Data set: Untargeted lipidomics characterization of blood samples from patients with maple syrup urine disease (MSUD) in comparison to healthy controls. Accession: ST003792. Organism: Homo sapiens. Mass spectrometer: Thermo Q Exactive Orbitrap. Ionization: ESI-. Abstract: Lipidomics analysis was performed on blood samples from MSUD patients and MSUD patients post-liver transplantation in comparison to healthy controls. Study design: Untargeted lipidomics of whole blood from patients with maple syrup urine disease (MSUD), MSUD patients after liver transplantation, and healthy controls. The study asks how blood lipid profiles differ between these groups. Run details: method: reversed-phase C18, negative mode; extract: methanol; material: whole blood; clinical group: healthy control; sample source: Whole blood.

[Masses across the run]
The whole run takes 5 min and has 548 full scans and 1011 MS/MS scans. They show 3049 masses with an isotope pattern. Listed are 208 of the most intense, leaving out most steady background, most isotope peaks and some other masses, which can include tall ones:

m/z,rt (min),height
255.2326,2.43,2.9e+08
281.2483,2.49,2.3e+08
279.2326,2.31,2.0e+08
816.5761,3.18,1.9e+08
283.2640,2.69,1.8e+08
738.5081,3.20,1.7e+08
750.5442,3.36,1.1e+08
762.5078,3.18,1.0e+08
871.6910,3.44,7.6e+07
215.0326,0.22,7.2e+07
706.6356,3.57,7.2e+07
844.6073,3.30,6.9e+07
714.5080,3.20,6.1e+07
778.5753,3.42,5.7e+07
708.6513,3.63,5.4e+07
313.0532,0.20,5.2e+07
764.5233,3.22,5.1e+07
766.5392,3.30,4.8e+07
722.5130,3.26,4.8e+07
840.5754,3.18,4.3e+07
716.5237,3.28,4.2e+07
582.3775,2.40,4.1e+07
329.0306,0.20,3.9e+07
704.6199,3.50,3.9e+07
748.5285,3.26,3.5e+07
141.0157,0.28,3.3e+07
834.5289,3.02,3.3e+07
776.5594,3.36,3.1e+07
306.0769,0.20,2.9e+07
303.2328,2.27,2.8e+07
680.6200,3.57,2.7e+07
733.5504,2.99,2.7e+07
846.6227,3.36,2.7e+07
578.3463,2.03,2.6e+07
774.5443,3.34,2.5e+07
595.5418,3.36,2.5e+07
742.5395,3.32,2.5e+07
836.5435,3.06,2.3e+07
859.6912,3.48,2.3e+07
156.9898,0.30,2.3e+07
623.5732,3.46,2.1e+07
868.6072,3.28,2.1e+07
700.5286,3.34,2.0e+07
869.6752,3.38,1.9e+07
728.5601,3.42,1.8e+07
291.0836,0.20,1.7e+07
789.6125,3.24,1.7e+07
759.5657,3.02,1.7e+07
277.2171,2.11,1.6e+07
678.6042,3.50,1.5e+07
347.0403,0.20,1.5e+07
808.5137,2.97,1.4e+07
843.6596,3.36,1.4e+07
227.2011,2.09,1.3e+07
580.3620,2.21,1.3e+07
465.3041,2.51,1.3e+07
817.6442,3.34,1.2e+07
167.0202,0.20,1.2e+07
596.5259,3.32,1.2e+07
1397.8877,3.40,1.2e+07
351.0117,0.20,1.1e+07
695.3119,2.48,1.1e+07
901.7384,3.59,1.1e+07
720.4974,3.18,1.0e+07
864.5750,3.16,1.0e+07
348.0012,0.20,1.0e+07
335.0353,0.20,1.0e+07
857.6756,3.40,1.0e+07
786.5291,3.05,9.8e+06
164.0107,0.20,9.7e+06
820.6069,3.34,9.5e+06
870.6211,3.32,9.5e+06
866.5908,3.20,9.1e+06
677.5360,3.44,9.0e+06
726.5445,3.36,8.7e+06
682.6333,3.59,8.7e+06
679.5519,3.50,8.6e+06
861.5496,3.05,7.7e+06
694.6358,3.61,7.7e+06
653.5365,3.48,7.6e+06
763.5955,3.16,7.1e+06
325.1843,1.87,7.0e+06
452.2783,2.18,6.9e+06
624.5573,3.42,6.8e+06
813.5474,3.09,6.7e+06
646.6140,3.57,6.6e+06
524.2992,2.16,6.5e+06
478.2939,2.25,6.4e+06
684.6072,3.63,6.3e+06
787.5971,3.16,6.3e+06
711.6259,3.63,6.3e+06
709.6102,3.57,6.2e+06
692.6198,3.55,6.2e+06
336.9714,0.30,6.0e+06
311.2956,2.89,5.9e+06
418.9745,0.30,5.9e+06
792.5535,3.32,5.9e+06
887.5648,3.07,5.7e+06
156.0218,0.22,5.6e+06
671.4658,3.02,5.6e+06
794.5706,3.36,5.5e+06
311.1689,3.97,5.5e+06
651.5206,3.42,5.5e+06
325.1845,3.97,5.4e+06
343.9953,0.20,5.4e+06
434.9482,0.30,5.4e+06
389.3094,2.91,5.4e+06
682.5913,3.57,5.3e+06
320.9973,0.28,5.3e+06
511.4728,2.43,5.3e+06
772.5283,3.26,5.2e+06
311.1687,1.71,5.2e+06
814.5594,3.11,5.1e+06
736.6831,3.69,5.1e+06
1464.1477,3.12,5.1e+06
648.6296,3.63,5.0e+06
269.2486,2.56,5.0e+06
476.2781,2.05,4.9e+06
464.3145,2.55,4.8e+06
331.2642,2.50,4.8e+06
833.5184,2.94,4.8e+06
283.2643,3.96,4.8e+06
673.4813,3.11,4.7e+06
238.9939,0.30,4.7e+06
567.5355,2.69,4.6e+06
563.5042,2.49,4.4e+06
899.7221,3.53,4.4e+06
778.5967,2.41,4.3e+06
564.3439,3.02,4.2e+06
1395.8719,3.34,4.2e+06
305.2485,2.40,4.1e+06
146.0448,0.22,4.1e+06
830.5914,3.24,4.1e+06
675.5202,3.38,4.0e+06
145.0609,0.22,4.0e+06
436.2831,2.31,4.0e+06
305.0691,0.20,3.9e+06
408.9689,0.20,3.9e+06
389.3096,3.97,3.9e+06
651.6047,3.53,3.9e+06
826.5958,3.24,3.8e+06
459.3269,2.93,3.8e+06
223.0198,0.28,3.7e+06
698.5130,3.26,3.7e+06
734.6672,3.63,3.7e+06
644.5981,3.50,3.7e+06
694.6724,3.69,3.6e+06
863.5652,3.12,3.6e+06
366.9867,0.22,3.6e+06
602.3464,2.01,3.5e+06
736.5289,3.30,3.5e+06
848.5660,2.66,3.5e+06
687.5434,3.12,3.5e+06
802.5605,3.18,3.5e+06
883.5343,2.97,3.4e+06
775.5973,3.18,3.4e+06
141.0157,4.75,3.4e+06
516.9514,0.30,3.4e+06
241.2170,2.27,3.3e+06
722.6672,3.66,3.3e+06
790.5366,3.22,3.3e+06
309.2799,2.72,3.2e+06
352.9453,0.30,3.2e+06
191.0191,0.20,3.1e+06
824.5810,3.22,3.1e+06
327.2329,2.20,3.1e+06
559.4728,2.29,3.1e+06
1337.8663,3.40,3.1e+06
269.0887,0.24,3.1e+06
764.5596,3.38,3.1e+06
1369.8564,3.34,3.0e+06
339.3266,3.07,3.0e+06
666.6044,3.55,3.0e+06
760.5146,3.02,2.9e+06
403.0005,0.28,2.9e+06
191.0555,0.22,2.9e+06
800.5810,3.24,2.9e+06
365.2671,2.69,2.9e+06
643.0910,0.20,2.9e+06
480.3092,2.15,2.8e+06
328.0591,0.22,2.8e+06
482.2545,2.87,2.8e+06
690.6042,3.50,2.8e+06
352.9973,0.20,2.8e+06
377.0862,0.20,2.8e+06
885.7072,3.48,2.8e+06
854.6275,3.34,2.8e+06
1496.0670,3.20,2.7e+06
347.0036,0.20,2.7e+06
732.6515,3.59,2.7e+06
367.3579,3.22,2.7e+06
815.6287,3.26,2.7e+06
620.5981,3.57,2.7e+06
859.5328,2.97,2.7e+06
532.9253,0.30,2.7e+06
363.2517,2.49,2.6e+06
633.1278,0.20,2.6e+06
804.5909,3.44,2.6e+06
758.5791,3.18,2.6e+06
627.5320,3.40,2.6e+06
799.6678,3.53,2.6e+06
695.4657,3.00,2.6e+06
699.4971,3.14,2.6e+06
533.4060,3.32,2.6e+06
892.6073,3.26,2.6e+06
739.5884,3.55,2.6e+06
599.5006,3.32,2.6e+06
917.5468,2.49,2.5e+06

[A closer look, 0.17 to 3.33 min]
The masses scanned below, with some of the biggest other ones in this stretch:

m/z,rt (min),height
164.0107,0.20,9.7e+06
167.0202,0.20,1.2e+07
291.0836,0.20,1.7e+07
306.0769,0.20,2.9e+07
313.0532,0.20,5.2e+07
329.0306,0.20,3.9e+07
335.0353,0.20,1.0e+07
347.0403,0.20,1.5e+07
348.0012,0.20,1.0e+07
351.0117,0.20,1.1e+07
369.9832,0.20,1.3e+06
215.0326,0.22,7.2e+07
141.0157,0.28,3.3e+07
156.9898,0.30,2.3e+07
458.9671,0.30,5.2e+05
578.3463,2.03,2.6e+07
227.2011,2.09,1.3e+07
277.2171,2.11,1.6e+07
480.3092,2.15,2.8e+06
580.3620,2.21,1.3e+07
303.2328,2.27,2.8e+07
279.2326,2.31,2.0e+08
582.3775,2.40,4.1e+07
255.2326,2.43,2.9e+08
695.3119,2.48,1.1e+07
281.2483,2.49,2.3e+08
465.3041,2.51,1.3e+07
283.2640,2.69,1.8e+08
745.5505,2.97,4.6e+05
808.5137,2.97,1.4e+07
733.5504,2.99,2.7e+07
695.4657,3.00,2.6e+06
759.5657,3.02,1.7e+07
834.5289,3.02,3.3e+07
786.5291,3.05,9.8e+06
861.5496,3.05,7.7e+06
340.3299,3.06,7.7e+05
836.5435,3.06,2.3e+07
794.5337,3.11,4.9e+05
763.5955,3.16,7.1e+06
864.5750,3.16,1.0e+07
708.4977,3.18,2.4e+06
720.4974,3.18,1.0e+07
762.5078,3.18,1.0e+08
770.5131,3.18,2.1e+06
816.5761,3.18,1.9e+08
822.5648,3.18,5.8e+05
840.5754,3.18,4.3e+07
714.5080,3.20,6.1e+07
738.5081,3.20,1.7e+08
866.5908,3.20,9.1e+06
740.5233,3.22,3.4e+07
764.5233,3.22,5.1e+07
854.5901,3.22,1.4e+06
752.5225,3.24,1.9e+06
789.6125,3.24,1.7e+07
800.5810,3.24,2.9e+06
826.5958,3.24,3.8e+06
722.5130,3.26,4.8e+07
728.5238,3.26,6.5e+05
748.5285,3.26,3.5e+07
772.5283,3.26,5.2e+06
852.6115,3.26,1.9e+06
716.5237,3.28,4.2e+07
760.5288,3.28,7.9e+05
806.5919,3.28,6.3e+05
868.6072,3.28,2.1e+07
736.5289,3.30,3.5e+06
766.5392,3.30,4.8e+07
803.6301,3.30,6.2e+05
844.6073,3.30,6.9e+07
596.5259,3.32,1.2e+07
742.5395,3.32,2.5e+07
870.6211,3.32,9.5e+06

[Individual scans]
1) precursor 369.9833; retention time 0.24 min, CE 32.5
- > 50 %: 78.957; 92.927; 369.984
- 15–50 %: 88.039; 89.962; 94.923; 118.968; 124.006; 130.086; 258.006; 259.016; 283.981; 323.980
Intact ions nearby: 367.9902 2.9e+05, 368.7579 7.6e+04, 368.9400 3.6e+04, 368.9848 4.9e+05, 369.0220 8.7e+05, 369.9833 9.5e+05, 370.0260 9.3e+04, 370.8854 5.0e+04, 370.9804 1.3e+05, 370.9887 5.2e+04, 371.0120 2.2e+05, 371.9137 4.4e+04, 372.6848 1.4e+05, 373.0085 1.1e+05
Reads as inorganic or metal-containing ion.

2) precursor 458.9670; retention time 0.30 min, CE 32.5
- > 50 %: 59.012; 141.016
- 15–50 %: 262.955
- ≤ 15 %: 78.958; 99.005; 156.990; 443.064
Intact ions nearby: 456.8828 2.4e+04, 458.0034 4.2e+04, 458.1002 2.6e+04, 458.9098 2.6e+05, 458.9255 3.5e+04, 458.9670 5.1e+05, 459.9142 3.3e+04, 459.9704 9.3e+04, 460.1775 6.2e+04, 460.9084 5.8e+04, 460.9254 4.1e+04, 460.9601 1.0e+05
Reads as salt cluster ion (C10H16O11Na3K2-).

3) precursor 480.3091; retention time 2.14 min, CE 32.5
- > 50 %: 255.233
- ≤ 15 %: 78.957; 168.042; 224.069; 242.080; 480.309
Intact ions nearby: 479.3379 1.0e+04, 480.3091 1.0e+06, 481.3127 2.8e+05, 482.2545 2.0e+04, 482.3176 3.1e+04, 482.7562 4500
Ion C23H47NO7P-, likely [M-H]- of C23H48NO7P; structure open.
Peak assignments: m/z 224.069 C7H15NO5P-; m/z 255.233 C16H31O2-; m/z 480.309 C23H47NO7P- (precursor)

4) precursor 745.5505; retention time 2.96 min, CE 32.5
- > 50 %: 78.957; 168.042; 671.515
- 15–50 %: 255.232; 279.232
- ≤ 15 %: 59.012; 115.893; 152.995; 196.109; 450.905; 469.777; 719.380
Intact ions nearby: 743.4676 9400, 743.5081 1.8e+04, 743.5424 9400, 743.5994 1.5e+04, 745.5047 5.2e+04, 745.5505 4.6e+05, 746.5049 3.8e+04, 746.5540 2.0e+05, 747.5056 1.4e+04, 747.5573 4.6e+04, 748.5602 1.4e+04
Ion formula C40H78N2O8P-; adduct and structure open.

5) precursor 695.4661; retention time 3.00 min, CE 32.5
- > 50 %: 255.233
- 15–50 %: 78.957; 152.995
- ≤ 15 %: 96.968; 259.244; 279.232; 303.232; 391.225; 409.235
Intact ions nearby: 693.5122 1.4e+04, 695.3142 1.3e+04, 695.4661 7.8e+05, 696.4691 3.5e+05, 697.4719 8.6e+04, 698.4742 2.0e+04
[M-H]- of PA 16:0_20:4, C39H69O8P (rule-based lipid annotation).
Peak assignments: m/z 152.995 C3H6O5P-; m/z 255.233 C16H31O2-; m/z 303.232 C20H31O2-; m/z 391.225 C19H36O6P-; m/z 409.235 C19H38O7P-

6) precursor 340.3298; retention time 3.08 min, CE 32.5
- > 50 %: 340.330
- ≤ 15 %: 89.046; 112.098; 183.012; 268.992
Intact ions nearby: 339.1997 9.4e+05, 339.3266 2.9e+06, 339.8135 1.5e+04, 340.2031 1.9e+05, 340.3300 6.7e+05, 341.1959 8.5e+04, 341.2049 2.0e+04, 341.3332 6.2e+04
Tentative composition C22H43O2-. What was isolated is the M+1 isotope of that ion.

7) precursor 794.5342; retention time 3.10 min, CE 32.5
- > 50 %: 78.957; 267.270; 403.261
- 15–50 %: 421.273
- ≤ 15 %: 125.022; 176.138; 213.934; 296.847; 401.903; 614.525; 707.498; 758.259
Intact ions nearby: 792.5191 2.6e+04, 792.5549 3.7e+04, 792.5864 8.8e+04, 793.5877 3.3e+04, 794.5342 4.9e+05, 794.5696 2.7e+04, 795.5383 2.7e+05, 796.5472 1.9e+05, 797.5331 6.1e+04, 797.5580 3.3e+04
A weak lead: PS O-38:5, C44H78NO9P, [M-H]-.
Peak assignments: m/z 267.270 C18H35O-; m/z 403.261 C21H40O5P-; m/z 421.273 C21H42O6P-

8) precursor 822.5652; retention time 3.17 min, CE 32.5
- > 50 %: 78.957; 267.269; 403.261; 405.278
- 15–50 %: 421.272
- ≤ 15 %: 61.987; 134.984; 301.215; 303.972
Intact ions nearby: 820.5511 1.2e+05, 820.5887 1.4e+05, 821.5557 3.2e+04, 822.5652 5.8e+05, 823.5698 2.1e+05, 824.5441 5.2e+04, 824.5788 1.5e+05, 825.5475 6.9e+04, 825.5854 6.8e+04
Ion formula C46H81NO9P-; adduct and structure open.
Peak assignments: m/z 267.269 C18H35O-; m/z 403.261 C21H40O5P-; m/z 405.278 C28H37O2-; m/z 421.272 C21H42O6P-

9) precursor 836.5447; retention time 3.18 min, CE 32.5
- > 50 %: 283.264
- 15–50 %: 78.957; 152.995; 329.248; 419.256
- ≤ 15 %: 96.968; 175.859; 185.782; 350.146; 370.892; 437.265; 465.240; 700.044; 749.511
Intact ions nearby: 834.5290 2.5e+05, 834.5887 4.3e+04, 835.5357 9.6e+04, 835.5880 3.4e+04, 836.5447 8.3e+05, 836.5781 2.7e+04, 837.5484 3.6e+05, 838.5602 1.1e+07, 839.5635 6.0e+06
phosphatidylserine; PS 18:0_22:5; C46H80NO10P; [M-H]-. Double-bond positions are not determined.
Peak assignments: m/z 152.995 C3H6O5P-; m/z 283.264 C18H35O2-; m/z 329.248 C22H33O2-; m/z 419.256 C21H40O6P-; m/z 437.265 C21H42O7P-; m/z 465.240 C25H38O6P-; m/z 749.511 C43H74O8P-

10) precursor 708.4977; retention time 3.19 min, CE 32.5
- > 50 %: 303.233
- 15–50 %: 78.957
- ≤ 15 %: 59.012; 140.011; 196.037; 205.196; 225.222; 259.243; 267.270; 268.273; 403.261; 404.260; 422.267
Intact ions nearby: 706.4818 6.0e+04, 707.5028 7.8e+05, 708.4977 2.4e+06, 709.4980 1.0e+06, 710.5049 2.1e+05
Ion C40H71NO7P-, likely [M-H]- of C40H72NO7P; structure open.
Peak assignments: m/z 140.011 C2H7NO4P-; m/z 196.037 C5H11NO5P-; m/z 225.222 C15H29O-; m/z 259.243 C19H31-; m/z 267.270 C18H35O-; m/z 303.233 C20H31O2-; m/z 403.261 C21H40O5P-; m/z 422.267 C20H41NO6P-

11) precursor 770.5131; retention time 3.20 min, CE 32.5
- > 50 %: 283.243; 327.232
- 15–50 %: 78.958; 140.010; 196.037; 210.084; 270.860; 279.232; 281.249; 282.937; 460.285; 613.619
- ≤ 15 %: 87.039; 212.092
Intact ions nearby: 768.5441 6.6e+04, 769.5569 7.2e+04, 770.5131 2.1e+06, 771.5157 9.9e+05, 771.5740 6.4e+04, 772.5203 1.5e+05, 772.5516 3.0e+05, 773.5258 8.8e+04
Ion C45H73NO7P-, likely [M-H]- of C45H74NO7P; structure open.
Peak assignments: m/z 140.010 C6H4O4-•; m/z 196.037 C5H11NO5P-; m/z 212.092 C10H14NO4-; m/z 279.232 C18H31O2-; m/z 281.249 C18H33O2-; m/z 283.243 C21H31-; m/z 327.232 C22H31O2-; m/z 460.285 C30H38NO3-

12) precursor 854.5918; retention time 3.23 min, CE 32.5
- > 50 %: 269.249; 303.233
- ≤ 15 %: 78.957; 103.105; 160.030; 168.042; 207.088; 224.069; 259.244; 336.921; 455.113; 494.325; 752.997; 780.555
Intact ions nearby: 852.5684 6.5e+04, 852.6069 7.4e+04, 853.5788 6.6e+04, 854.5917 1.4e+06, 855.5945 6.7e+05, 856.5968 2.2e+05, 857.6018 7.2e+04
phosphatidylcholine; PC 17:0_20:4; C45H82NO8P; [M+CH3COO]-.
Peak assignments: m/z 168.042 C4H11NO4P-; m/z 224.069 C7H15NO5P-; m/z 269.249 C17H33O2-; m/z 303.233 C20H31O2-; m/z 494.325 C24H49NO7P-; m/z 780.555 C44H79NO8P-

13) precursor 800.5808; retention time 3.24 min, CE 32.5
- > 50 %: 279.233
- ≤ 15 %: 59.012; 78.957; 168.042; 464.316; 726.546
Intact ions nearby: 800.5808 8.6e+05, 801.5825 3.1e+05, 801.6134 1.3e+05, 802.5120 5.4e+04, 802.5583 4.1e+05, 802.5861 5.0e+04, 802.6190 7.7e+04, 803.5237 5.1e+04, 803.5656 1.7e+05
Ion formula C44H83NO9P-; adduct and structure open.
Peak assignments: m/z 279.233 C18H31O2-

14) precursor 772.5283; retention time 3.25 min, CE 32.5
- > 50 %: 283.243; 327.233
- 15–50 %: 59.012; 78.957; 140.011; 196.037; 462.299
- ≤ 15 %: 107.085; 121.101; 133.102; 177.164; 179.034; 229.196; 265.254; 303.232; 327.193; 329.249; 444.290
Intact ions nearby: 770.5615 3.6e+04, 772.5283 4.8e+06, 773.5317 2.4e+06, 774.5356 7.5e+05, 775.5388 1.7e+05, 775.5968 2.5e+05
Ion C45H75NO7P-, likely [M-H]- of C45H76NO7P; structure open. Likely class: Glycerophospholipids.
Peak assignments: m/z 140.011 C2H7NO4P-; m/z 196.037 C5H11NO5P-; m/z 229.196 C17H25-; m/z 265.254 C18H33O-; m/z 283.243 C21H31-; m/z 303.232 C20H31O2-; m/z 327.233 C22H31O2-

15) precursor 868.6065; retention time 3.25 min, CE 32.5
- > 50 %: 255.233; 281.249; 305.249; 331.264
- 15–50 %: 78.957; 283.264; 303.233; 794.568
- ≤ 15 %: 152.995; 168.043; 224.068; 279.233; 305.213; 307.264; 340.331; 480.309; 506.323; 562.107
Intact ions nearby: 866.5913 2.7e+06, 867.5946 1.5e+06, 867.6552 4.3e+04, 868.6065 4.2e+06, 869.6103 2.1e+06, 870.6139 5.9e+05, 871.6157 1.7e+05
phosphatidylcholine; PC 38:4; C46H84NO8P; [M+CH3COO]-. Sum composition; the individual chains are not resolved.
Peak assignments: m/z 152.995 C3H6O5P-; m/z 168.043 C4H11NO4P-; m/z 224.068 C7H15NO5P-; m/z 255.233 C16H31O2-; m/z 279.233 C18H31O2-; m/z 281.249 C18H33O2-; m/z 283.264 C18H35O2-; m/z 303.233 C20H31O2-; m/z 305.249 C20H33O2-; m/z 307.264 C20H35O2-; m/z 331.264 C22H35O2-; m/z 480.309 C23H47NO7P-; m/z 794.568 C45H81NO8P-

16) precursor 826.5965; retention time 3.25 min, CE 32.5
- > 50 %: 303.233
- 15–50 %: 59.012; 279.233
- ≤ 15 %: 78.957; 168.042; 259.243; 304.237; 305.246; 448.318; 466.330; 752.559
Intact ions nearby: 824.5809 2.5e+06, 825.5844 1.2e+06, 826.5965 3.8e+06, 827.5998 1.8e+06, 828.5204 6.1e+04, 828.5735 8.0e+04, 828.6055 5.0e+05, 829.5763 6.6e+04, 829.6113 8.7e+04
Ion C46H85NO9P-, likely [M+CH3COO]- of C44H82NO7P; structure open.
Peak assignments: m/z 168.042 C4H11NO4P-; m/z 259.243 C19H31-; m/z 279.233 C18H31O2-; m/z 303.233 C20H31O2-; m/z 466.330 C23H49NO6P-; m/z 752.559 C43H79NO7P-

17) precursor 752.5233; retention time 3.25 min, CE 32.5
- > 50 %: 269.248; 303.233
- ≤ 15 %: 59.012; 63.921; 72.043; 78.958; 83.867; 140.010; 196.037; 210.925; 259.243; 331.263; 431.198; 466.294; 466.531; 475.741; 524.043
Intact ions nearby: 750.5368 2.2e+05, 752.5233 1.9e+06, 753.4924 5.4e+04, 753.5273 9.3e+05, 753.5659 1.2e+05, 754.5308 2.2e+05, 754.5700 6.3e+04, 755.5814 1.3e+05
[M-H]- of PE 17:0_20:4, C42H76NO8P (rule-based lipid annotation). Double-bond positions are not determined.
Peak assignments: m/z 140.010 C6H4O4-•; m/z 196.037 C5H11NO5P-; m/z 259.243 C19H31-; m/z 269.248 C17H33O2-; m/z 303.233 C20H31O2-; m/z 466.294 C22H45NO7P-

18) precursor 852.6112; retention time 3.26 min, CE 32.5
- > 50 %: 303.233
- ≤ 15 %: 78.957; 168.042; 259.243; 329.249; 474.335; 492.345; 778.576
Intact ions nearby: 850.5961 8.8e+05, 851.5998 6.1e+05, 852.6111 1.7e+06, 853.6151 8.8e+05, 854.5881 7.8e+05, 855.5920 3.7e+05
Ion C48H87NO9P-, likely [M+CH3COO]- of C46H84NO7P; structure open.
Peak assignments: m/z 259.243 C19H31-; m/z 303.233 C20H31O2-; m/z 329.249 C22H33O2-; m/z 474.335 C25H49NO5P-; m/z 492.345 C25H51NO6P-; m/z 778.576 C45H81NO7P-

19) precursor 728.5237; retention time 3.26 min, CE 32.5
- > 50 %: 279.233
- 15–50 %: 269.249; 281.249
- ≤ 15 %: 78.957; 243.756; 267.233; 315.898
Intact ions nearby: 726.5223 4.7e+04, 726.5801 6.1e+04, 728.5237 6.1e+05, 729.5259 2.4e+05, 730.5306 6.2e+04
Ion C40H75NO8P-, likely [M-H]- of C40H76NO8P; structure open. Likely class: Glycerophospholipids.
Peak assignments: m/z 267.233 C17H31O2-; m/z 269.249 C17H33O2-; m/z 279.233 C18H31O2-

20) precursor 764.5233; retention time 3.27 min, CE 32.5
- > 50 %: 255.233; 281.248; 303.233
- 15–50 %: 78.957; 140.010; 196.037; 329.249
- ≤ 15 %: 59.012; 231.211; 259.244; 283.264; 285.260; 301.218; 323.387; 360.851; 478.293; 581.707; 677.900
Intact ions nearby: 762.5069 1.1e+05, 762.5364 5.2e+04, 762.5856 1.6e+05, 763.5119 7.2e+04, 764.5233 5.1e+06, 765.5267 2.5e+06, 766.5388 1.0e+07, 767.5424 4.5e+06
phosphatidylethanolamine; PE 38:5; C43H76NO8P; [M-H]-. Only the total of carbons and double bonds is known.
Peak assignments: m/z 140.010 C6H4O4-•; m/z 196.037 C5H11NO5P-; m/z 231.211 C17H27-; m/z 255.233 C16H31O2-; m/z 259.244 C19H31-; m/z 281.248 C18H33O2-; m/z 283.264 C18H35O2-; m/z 301.218 C20H29O2-; m/z 303.233 C20H31O2-; m/z 478.293 C23H45NO7P-

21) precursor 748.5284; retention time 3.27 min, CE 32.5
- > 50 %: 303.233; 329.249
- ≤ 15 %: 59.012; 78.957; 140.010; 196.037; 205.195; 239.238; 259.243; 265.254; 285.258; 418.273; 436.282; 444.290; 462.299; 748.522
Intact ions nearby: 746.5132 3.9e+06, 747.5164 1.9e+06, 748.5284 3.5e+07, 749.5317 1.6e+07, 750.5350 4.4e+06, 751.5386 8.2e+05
Ion C43H75NO7P-, likely [M-H]- of C43H76NO7P; structure open. Likely class: Glycerophospholipids.
Peak assignments: m/z 140.010 C6H4O4-•; m/z 196.037 C5H11NO5P-; m/z 259.243 C19H31-; m/z 285.258 C21H33-; m/z 303.233 C20H31O2-; m/z 329.249 C22H33O2-; m/z 436.282 C21H43NO6P-; m/z 462.299 C23H45NO6P-; m/z 748.522 C43H75NO7P- (precursor)

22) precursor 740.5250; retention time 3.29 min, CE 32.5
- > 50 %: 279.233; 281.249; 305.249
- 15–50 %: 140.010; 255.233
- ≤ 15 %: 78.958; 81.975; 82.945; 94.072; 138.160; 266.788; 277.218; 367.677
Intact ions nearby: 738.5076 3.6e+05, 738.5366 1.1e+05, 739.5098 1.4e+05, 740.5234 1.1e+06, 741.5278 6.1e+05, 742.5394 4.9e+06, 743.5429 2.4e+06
Lipid: PE 36:3 (C41H76NO8P, [M-H]-).
Peak assignments: m/z 140.010 C6H4O4-•; m/z 279.233 C18H31O2-; m/z 281.249 C18H33O2-; m/z 305.249 C20H33O2-

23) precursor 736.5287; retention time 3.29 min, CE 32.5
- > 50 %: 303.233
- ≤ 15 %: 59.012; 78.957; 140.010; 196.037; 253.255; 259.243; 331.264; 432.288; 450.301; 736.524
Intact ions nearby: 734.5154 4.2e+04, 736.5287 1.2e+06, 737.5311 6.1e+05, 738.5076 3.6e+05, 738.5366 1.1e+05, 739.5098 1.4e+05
Lipid PE O-37:5 (C42H76NO7P, [M-H]-), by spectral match.
Peak assignments: m/z 196.037 C5H11NO5P-; m/z 259.243 C19H31-; m/z 303.233 C20H31O2-; m/z 432.288 C22H43NO5P-; m/z 736.524 C42H75NO7P- (precursor)

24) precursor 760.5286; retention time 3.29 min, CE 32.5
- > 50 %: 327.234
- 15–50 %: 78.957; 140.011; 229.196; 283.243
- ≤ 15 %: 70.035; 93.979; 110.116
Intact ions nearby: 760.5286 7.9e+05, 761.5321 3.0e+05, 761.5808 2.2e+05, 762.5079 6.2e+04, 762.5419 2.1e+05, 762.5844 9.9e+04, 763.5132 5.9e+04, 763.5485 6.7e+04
Ion C44H75NO7P-, likely [M-H]- of C44H76NO7P; structure open. Likely class: Glycerophospholipids.
Peak assignments: m/z 140.011 C2H7NO4P-; m/z 229.196 C17H25-; m/z 283.243 C21H31-

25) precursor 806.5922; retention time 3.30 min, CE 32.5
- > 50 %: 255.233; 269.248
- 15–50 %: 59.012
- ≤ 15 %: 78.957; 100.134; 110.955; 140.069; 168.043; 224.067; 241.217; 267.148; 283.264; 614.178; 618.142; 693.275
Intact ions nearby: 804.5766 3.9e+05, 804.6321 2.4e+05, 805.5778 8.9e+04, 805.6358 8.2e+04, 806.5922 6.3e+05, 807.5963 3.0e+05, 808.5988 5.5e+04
Ion formula C43H85NO10P-; adduct and structure open. Likely class: Glycerophospholipids.
Peak assignments: m/z 168.043 C4H11NO4P-; m/z 241.217 C15H29O2-; m/z 255.233 C16H31O2-; m/z 269.248 C17H33O2-; m/z 283.264 C18H35O2-

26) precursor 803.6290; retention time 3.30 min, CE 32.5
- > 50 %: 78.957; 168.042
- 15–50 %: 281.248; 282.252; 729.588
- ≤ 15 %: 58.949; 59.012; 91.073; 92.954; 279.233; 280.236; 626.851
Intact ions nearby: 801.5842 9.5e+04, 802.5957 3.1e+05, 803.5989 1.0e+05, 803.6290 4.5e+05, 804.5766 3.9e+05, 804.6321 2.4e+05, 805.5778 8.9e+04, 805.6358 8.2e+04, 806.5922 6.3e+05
Tentative composition C44H88N2O8P-. This spectrum alone may not be enough to confirm it.

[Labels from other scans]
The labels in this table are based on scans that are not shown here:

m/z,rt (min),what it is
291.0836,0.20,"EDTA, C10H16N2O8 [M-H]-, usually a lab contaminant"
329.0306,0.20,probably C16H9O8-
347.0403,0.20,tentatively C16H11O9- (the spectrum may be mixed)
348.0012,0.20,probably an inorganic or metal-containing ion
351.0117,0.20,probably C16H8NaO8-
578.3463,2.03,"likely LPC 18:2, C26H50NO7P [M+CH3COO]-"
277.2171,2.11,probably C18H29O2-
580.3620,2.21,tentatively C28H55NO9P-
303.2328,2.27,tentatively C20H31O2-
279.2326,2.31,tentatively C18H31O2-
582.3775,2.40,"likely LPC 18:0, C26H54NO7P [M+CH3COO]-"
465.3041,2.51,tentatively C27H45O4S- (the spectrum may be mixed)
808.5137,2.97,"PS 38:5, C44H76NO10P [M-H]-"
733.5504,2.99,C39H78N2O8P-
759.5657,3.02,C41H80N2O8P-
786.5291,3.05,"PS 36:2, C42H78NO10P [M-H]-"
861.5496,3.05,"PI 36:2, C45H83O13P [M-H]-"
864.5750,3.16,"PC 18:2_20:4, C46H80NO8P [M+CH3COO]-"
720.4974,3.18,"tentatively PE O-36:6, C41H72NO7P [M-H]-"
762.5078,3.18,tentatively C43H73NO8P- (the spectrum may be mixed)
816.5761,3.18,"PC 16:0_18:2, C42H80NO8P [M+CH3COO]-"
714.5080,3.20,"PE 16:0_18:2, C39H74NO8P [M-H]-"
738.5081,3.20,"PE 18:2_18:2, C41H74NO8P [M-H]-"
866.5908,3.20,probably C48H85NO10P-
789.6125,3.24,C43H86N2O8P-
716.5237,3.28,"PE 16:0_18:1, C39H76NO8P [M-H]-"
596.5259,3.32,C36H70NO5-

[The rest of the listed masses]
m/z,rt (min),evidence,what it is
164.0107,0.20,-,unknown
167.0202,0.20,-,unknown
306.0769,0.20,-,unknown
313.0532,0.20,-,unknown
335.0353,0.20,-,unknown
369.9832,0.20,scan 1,probably an inorganic or metal-containing ion
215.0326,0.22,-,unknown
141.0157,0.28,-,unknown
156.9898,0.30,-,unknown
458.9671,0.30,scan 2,probably a salt cluster ion
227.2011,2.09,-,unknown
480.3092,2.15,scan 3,probably C23H48NO7P [M-H]-
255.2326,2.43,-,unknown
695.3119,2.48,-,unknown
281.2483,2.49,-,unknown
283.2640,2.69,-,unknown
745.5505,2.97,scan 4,probably C40H78N2O8P-
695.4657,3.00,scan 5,"PA 16:0_20:4, C39H69O8P [M-H]-"
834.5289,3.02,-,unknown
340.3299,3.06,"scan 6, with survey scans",probably an isotope peak of 339.3266
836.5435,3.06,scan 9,"PS 18:0_22:5, C46H80NO10P [M-H]-"
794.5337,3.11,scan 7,"tentatively PS O-38:5, C44H78NO9P [M-H]-"
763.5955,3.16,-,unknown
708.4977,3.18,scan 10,probably C40H72NO7P [M-H]-
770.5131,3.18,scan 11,probably C45H74NO7P [M-H]-
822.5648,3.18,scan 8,C46H81NO9P-
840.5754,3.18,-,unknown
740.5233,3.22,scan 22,"PE 36:3, C41H76NO8P [M-H]-"
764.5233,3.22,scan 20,"PE 38:5, C43H76NO8P [M-H]-"
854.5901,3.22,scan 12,"PC 17:0_20:4, C45H82NO8P [M+CH3COO]-"
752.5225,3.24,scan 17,"PE 17:0_20:4, C42H76NO8P [M-H]-"
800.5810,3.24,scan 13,C44H83NO9P-
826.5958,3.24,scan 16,probably C44H82NO7P [M+CH3COO]-
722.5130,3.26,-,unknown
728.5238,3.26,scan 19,probably C40H76NO8P [M-H]-
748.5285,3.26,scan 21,probably C43H76NO7P [M-H]-
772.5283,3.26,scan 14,probably C45H76NO7P [M-H]-
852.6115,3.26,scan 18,probably C46H84NO7P [M+CH3COO]-
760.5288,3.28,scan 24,probably C44H76NO7P [M-H]-
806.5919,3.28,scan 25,C43H85NO10P-
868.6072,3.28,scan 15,"PC 38:4, C46H84NO8P [M+CH3COO]-"
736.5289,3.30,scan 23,"putatively PE O-37:5, C42H76NO7P [M-H]-"
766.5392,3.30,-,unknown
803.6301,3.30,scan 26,tentatively C44H88N2O8P-
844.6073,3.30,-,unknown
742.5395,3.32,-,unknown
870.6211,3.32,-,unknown